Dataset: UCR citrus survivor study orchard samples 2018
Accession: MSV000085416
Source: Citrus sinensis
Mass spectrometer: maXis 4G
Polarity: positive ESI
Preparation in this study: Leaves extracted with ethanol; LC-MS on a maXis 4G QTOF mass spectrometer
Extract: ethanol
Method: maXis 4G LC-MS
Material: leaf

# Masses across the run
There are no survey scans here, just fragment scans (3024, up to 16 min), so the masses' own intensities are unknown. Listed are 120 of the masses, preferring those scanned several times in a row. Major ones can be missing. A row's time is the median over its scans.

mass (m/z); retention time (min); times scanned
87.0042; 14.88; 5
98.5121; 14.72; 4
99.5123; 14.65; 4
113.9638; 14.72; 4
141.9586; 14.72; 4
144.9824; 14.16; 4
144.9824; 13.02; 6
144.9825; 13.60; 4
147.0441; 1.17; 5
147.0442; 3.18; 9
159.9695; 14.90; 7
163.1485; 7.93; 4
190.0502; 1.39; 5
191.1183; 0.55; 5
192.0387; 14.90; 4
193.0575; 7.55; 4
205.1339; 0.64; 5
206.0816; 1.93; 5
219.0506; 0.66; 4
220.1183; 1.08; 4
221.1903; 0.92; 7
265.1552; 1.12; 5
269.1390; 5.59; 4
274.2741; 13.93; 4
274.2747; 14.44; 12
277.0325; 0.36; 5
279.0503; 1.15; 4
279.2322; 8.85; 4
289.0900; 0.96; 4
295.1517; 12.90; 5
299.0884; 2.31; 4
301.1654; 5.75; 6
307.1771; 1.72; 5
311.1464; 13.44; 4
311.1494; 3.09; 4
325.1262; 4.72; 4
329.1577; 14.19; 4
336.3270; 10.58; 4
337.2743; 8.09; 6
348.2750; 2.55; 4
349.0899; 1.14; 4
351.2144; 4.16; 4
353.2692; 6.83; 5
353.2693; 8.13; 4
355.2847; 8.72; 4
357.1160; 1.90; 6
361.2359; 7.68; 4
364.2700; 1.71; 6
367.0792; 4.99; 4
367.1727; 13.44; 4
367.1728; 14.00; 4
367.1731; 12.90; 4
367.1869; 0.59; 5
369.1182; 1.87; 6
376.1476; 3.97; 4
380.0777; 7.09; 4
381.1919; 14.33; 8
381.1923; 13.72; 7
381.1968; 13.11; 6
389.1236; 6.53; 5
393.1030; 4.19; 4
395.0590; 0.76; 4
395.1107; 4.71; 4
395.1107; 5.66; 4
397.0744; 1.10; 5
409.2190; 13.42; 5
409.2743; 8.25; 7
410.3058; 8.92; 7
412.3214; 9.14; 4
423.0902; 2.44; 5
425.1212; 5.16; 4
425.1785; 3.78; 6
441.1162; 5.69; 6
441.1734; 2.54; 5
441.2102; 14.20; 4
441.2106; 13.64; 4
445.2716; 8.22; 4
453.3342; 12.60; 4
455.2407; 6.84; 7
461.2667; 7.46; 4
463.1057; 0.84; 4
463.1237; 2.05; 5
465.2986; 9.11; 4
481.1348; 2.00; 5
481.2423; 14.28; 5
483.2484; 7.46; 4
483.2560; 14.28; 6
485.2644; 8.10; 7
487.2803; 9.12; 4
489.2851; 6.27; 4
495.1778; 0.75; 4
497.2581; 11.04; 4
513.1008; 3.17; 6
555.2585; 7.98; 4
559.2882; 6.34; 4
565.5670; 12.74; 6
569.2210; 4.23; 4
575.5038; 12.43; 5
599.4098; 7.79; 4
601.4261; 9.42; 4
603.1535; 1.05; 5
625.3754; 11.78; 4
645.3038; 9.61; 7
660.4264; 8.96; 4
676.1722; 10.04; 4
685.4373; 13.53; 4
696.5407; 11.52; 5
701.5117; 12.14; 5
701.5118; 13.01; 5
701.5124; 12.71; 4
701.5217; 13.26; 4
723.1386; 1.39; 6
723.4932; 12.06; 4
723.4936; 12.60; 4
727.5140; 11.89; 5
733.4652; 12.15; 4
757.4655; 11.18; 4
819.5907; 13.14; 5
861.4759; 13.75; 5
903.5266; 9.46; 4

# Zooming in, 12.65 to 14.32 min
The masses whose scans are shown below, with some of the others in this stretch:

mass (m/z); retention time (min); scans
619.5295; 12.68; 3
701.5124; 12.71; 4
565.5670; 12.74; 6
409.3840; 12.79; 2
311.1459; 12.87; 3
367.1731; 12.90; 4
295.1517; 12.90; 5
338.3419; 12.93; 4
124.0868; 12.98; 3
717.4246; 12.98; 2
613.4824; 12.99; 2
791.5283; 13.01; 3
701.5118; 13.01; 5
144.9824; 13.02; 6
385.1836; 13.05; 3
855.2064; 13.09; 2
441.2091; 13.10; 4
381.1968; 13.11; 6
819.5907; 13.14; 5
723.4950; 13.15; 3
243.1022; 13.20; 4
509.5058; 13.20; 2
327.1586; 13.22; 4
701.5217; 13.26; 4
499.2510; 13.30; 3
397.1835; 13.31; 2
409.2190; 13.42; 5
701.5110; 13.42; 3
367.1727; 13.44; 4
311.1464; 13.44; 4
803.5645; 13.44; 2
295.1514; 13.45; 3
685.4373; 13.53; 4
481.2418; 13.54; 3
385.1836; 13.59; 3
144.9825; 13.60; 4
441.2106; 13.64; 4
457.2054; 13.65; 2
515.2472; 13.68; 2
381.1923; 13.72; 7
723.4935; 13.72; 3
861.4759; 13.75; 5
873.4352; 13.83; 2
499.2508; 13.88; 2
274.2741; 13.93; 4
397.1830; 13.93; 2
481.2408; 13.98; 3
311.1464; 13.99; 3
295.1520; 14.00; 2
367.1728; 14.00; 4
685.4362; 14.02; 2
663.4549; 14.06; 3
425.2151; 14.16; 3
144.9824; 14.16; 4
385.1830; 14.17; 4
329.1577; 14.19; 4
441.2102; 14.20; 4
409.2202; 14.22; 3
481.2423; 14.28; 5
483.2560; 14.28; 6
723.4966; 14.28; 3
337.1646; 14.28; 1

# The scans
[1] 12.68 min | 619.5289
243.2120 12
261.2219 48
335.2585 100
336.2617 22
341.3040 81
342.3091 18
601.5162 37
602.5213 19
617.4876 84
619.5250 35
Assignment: C39H71O5+; most likely C39H70O5 as [M+H]+. No structure assigned. Estimated probability 0.99.
Peak assignments: 261.2219 = C18H29O+ | 335.2585 = C21H35O3+ | 341.3040 = C21H41O3+ | 619.5250 = precursor

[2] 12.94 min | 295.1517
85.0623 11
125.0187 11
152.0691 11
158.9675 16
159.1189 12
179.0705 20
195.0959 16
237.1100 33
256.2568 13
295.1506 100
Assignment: Ion formula probably C14H24NaO5+. A better scan would help confirm this.

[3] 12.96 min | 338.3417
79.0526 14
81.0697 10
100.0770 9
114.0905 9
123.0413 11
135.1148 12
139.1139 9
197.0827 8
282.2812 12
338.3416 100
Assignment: Ion formula probably C22H44NO+. A better scan would help confirm this.

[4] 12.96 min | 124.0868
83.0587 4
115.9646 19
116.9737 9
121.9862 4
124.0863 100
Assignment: Composition C6H10N3+; not identified further. A better scan would help confirm this.

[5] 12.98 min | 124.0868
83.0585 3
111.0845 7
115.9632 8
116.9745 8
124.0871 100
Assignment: Composition C6H10N3+; not identified further. A better scan would help confirm this.

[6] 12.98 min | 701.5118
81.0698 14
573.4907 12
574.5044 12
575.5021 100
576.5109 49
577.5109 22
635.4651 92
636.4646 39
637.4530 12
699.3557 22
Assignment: [M+H]+ of C39H73O8P; probably 1-palmitoyl-2-linoleoyl-glycero-3-phosphoethanol, CCCCCC=CCC=CCCCCCCCC(=O)OC(COC(=O)CCCCCCCCCCCCCCC)COP(=O)(O)OCC or a near isomer. Estimated probability 0.75.
Chance of each structure for C39H73O8P [M+H]+: 1-palmitoyl-2-linoleoyl-glycero-3-phosphoethanol, CCCCCC=CCC=CCCCCCCCC(=O)OC(COC(=O)CCCCCCCCCCCCCCC)COP(=O)(O)OCC (0.21) | CCCCCC=CCC=CCCCCCCCC(=O)OCC(COP(=O)(O)OCC)OC(=O)CCCCCCCCCCCCCCC (0.12) | CCCCCCC=CCC=CCCCCCCCCCC(=O)OC(COC(=O)CCCCCCCCCCCC)COP(=O)(O)OCC (0.04) | CCCCCC=CCC=CCCCCCCCCCC(=O)OC(COC(=O)CCCCCCCCCCCCC)COP(=O)(O)OCC (0.03) | CCCCC=CCC=CCCCCCCCC(=O)OC(COC(=O)CCCCCCCCCCCCCCCC)COP(=O)(O)OCC (0.03) | other (0.57)
Peak assignments: 81.0698 = C6H9+ | 575.5021 = C37H67O4+ | 576.5109 = C37H68O4+• | 635.4651 = C34H68O8P+ (loss of C5H6)

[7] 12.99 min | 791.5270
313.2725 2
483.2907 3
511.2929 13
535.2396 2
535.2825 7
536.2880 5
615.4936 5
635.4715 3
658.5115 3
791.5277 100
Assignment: Losses from the precursor: C6H8O6 to 615.4936.

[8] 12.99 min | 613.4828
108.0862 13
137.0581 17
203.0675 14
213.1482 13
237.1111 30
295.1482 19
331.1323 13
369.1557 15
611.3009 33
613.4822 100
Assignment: Ion formula probably C39H65O5+.

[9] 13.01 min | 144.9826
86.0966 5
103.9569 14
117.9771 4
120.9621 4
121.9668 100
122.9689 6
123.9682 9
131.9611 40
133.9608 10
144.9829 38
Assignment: Reads as inorganic or metal-containing ion. Estimated probability 0.80.

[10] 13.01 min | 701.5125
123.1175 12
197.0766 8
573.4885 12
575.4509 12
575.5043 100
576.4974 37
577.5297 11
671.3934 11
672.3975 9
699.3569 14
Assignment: [M+H]+ of C39H73O8P; probably 1-palmitoyl-2-linoleoyl-glycero-3-phosphoethanol, CCCCCC=CCC=CCCCCCCCC(=O)OC(COC(=O)CCCCCCCCCCCCCCC)COP(=O)(O)OCC or a near isomer. Estimated probability 0.75. Class: Glycerophospholipids.
Chance of each structure for C39H73O8P [M+H]+: 1-palmitoyl-2-linoleoyl-glycero-3-phosphoethanol, CCCCCC=CCC=CCCCCCCCC(=O)OC(COC(=O)CCCCCCCCCCCCCCC)COP(=O)(O)OCC (0.22) | CCCCCC=CCC=CCCCCCCCC(=O)OCC(COP(=O)(O)OCC)OC(=O)CCCCCCCCCCCCCCC (0.08) | CCCCCCCC=CCCCCCCCC(=O)OCC(COP(=O)(O)OCC)OC(=O)CCCCCCCC=CCCCCCCC (0.04) | CCCCCC=CCC=CCCCCCCCCCCCC(=O)OC(COC(=O)CCCCCCCCCCC)COP(=O)(O)OCC (0.04) | CCCCCCC=CCC=CCCCCCCCC(=O)OC(COC(=O)CCCCCCCCCCCCCC)COP(=O)(O)OCC (0.04) | other (0.58)
Peak assignments: 123.1175 = C9H15+ | 573.4885 = C37H65O4+ | 575.5043 = C37H67O4+

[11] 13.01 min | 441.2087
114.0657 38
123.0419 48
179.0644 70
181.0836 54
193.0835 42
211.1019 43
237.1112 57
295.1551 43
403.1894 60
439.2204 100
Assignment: By mass alone: 114.0657 C4H8N3O+.

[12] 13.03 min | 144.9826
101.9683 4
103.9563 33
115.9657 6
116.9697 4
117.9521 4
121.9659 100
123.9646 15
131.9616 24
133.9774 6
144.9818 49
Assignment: Reads as inorganic or metal-containing ion. Estimated probability 0.80.

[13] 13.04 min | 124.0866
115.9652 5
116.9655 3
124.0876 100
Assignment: Ion formula probably C6H10N3+. A better scan would help confirm this.

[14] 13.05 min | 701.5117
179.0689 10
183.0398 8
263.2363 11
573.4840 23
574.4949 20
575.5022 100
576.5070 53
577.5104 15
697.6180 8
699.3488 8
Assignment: C39H74O8P+; most likely C39H73O8P as [M+H]+. No structure assigned. Estimated probability 0.83. Class: Glycerophospholipids.
Peak assignments: 263.2363 = C18H31O+ | 574.4949 = C37H66O4+• | 575.5022 = C37H67O4+

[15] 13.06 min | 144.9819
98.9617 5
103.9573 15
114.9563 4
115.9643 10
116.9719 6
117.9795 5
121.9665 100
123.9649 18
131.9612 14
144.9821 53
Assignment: Reads as inorganic or metal-containing ion. Estimated probability 0.80.

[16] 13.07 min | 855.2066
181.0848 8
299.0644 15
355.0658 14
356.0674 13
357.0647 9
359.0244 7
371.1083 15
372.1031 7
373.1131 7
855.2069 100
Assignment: Reads as siloxane background ion. A better scan would help confirm this. Estimated probability 0.93.

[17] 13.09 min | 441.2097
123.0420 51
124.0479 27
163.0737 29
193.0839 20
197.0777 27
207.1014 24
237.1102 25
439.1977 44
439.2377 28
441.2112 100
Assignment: Unassigned.

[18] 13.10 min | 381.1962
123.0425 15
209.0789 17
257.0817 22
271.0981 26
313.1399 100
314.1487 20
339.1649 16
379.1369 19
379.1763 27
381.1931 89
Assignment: No confident match or formula.

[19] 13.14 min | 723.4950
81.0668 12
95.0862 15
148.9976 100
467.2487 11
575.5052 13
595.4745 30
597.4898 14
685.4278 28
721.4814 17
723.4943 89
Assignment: Tentatively 1-palmitoyl-2-linoleoyl-glycero-3-phosphoethanol, CCCCCC=CCC=CCCCCCCCC(=O)OC(COC(=O)CCCCCCCCCCCCCCC)COP(=O)(O)OCC or a related isomer (C39H73O8P, [M+Na]+). A better scan would help confirm this. Estimated probability 0.69.
Chance of each structure for C39H73O8P [M+Na]+: 1-palmitoyl-2-linoleoyl-glycero-3-phosphoethanol, CCCCCC=CCC=CCCCCCCCC(=O)OC(COC(=O)CCCCCCCCCCCCCCC)COP(=O)(O)OCC (0.14) | CCCCCC=CCC=CCCCCCCCC(=O)OC(COC(=O)C(C)CCCCCCCCCCCCC)COP(=O)(O)OCC (0.05) | CCCCC=CCC=CCCCCCCCC(=O)OC(COC(=O)CCCCCCCCCCCCCCCC)COP(=O)(O)OCC (0.04) | CCCC=CCC=CCCCCCCCC(=O)OC(COC(=O)CCCCCCCCCCCCCCCCC)COP(=O)(O)OCC (0.03) | other (0.74)
Peak assignments: 95.0862 = C7H11+ | 148.9976 = C2H7NaO4P+ | 575.5052 = C37H67O4+ | 723.4943 = precursor

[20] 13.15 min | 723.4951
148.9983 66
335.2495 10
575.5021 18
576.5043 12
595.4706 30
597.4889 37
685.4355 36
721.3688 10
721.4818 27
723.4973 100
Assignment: Tentatively 1-palmitoyl-2-linoleoyl-glycero-3-phosphoethanol, CCCCCC=CCC=CCCCCCCCC(=O)OC(COC(=O)CCCCCCCCCCCCCCC)COP(=O)(O)OCC or a related isomer (C39H73O8P, [M+Na]+). A better scan would help confirm this. Estimated probability 0.69.
Chance of each structure for C39H73O8P [M+Na]+: 1-palmitoyl-2-linoleoyl-glycero-3-phosphoethanol, CCCCCC=CCC=CCCCCCCCC(=O)OC(COC(=O)CCCCCCCCCCCCCCC)COP(=O)(O)OCC (0.14) | CCCCCC=CCC=CCCCCCCCC(=O)OC(COC(=O)C(C)CCCCCCCCCCCCC)COP(=O)(O)OCC (0.05) | CCCCC=CCC=CCCCCCCCC(=O)OC(COC(=O)CCCCCCCCCCCCCCCC)COP(=O)(O)OCC (0.04) | CCCC=CCC=CCCCCCCCC(=O)OC(COC(=O)CCCCCCCCCCCCCCCCC)COP(=O)(O)OCC (0.03) | other (0.74)
Peak assignments: 148.9983 = C2H7NaO4P+ | 723.4973 = precursor

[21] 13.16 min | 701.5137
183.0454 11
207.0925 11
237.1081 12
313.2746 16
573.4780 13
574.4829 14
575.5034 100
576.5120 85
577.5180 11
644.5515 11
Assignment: Tentatively 1-palmitoyl-2-linoleoyl-glycero-3-phosphoethanol, CCCCCC=CCC=CCCCCCCCC(=O)OC(COC(=O)CCCCCCCCCCCCCCC)COP(=O)(O)OCC or a related isomer (C39H73O8P, [M+H]+). A better scan would help confirm this. Estimated probability 0.70.
Chance of each structure for C39H73O8P [M+H]+: 1-palmitoyl-2-linoleoyl-glycero-3-phosphoethanol, CCCCCC=CCC=CCCCCCCCC(=O)OC(COC(=O)CCCCCCCCCCCCCCC)COP(=O)(O)OCC (0.11) | CCCCCC=CCC=CCCCCCCCC(=O)OCC(COP(=O)(O)OCC)OC(=O)CCCCCCCCCCCCCCC (0.06) | CCCC=CCC=CCCCCCCCC(=O)OC(COC(=O)CCCCCCCCCCCCCCCCC)COP(=O)(O)OCC (0.04) | CCCCC=CCC=CCCCCCCCC(=O)OC(COC(=O)CCCCCCCCCCCCCCCC)COP(=O)(O)OCC (0.04) | CCCCCCCC=CCCCCCCCC(=O)OCC(COP(=O)(O)OCC)OC(=O)CCCCCCCC=CCCCCCCC (0.04) | other (0.71)
Peak assignments: 313.2746 = C19H37O3+ | 575.5034 = C37H67O4+ | 576.5120 = C37H68O4+•

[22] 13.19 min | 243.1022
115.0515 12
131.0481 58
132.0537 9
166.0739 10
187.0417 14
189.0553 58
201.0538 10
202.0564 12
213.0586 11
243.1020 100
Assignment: Composition C15H15O3+; not identified further.

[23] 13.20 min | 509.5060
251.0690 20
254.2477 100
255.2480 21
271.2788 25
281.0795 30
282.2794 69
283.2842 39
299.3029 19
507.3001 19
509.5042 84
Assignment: Ion formula probably C32H65N2O2+. A better scan would help confirm this.

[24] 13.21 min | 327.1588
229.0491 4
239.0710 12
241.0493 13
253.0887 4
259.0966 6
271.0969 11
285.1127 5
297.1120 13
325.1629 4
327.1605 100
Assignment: C20H23O4+; most likely C20H22O4 as [M+H]+. No structure assigned. Estimated probability 0.75.
Chance of each structure for C20H22O4 [M+H]+: Dentatin, C=CC(C)(C)c1c2c(c(OC)c3ccc(=O)oc13)C=CC(C)(C)O2 (0.47) | Pulverochromenol, CC(C)=CCc1c2c(cc3c(=O)cc(CO)oc13)C=CC(C)(C)O2 (0.05) | C=CC(C)(C)c1c(OC)c2c(c3ccc(=O)oc13)OC(C)(C)C=C2 (0.03) | other (0.45)
Peak assignments: 229.0491 = C13H9O4+ (loss of C7H14) | 239.0710 = C15H11O3+ (loss of C5H12O) | 241.0493 = C14H9O4+ (loss of C6H14) | 259.0966 = C15H15O4+ (loss of C5H8) | 271.0969 = C16H15O4+ (loss of C4H8) | 285.1127 = C17H17O4+ (loss of C3H6) | 297.1120 = C18H17O4+ (loss of C2H6) | 327.1605 = precursor

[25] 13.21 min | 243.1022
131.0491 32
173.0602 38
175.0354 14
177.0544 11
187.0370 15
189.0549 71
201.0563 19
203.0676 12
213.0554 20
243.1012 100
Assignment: C15H15O3+; most likely C15H14O3 as [M+H]+. No structure assigned. Estimated probability 0.73.
Chance of each structure: Auraptenol, C=C(C)C(O)Cc1c(OC)ccc2ccc(=O)oc12 as [M+H-H2O]+ (0.19) | Micromarin F, COc1ccc2ccc(=O)oc2c1CC=C(C)CO as [M+H-H2O]+ (0.07) | Meranzin, COc1ccc2ccc(=O)oc2c1CC(O)C(C)(C)O as [M+H-2H2O]+ (0.05) | other (0.69)
Peak assignments: 131.0491 = C9H7O+ | 173.0602 = C11H9O2+ (loss of C4H6O) | 177.0544 = C10H9O3+ (loss of C5H6) | 189.0549 = C11H9O3+ (loss of C4H6) | 213.0554 = C13H9O3+ (loss of C2H6) | 243.1012 = precursor

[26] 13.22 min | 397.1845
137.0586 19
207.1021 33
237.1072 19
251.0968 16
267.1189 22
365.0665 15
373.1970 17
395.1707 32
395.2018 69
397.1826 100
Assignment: Ion formula probably C18H30NaO8+. A better scan would help confirm this.

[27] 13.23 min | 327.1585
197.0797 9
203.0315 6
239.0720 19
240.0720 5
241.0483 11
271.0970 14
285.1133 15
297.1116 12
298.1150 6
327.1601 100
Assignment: Ion formula probably C20H23O4+. A better scan would help confirm this.

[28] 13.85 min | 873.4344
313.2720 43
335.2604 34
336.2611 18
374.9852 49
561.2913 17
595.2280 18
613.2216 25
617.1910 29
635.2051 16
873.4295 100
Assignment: Not annotated.

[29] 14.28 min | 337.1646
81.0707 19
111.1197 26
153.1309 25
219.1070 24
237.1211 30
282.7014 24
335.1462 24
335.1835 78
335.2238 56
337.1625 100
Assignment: Unassigned.

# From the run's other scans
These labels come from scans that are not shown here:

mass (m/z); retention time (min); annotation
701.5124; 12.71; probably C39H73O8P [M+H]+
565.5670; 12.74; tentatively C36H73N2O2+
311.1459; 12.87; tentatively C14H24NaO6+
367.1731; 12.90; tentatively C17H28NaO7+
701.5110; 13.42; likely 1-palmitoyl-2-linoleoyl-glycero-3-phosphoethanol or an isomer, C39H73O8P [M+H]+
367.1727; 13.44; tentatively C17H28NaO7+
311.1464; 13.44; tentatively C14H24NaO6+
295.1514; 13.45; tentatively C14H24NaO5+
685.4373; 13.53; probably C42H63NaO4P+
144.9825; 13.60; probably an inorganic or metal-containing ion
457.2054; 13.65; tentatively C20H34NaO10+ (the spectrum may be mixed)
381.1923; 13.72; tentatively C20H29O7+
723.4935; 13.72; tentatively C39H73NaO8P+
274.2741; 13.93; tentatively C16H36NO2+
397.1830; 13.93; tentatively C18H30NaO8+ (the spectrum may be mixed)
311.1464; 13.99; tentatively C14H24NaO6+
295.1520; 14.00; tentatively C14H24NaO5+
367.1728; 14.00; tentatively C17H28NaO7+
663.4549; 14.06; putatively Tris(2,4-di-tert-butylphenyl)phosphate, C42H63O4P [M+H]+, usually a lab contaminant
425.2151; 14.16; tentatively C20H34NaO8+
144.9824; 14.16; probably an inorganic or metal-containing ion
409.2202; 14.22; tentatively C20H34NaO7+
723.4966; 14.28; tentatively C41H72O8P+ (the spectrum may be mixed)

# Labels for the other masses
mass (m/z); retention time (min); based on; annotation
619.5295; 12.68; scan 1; probably C39H70O5 [M+H]+
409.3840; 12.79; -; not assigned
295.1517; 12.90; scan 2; tentatively C14H24NaO5+
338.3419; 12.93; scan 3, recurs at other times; tentatively C22H44NO+ (perhaps background, or a peak's tail)
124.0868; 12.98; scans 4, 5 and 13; probably C6H10N3+
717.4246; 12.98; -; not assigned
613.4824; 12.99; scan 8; tentatively C39H65O5+
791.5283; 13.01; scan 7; not assigned
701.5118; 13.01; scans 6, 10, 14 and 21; likely 1-palmitoyl-2-linoleoyl-glycero-3-phosphoethanol or an isomer, C39H73O8P [M+H]+
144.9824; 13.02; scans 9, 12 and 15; probably an inorganic or metal-containing ion
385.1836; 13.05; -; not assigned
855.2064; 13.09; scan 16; probably a siloxane background ion
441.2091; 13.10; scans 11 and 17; not assigned
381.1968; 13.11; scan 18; not assigned
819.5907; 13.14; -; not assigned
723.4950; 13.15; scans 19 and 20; tentatively 1-palmitoyl-2-linoleoyl-glycero-3-phosphoethanol or an isomer, C39H73O8P [M+Na]+
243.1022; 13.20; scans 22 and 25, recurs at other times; probably C15H14O3 [M+H]+ (perhaps background, or a peak's tail)
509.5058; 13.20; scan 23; tentatively C32H65N2O2+
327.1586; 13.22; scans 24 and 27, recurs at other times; probably C20H22O4 [M+H]+ (perhaps background, or a peak's tail)
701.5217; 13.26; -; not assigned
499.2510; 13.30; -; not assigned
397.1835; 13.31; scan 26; tentatively C18H30NaO8+
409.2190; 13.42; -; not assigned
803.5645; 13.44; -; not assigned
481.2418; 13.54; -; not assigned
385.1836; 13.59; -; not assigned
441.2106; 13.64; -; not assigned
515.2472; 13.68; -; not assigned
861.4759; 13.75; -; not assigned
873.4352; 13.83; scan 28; not assigned
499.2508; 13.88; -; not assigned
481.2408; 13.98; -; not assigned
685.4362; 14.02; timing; probably [M+Na]+ of the molecule that gives 663.4549 (putatively Tris(2,4-di-tert-butylphenyl)phosphate), usually a lab contaminant
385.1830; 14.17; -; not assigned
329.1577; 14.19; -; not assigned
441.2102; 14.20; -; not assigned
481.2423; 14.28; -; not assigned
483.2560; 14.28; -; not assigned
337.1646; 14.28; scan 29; not assigned

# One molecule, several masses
- At 14.06 min, 2 masses probably come from one molecule, putatively Tris(2,4-di-tert-butylphenyl)phosphate (C42H63O4P), usually a lab contaminant: 663.4549 [M+H]+ and 685.4362 [M+Na]+.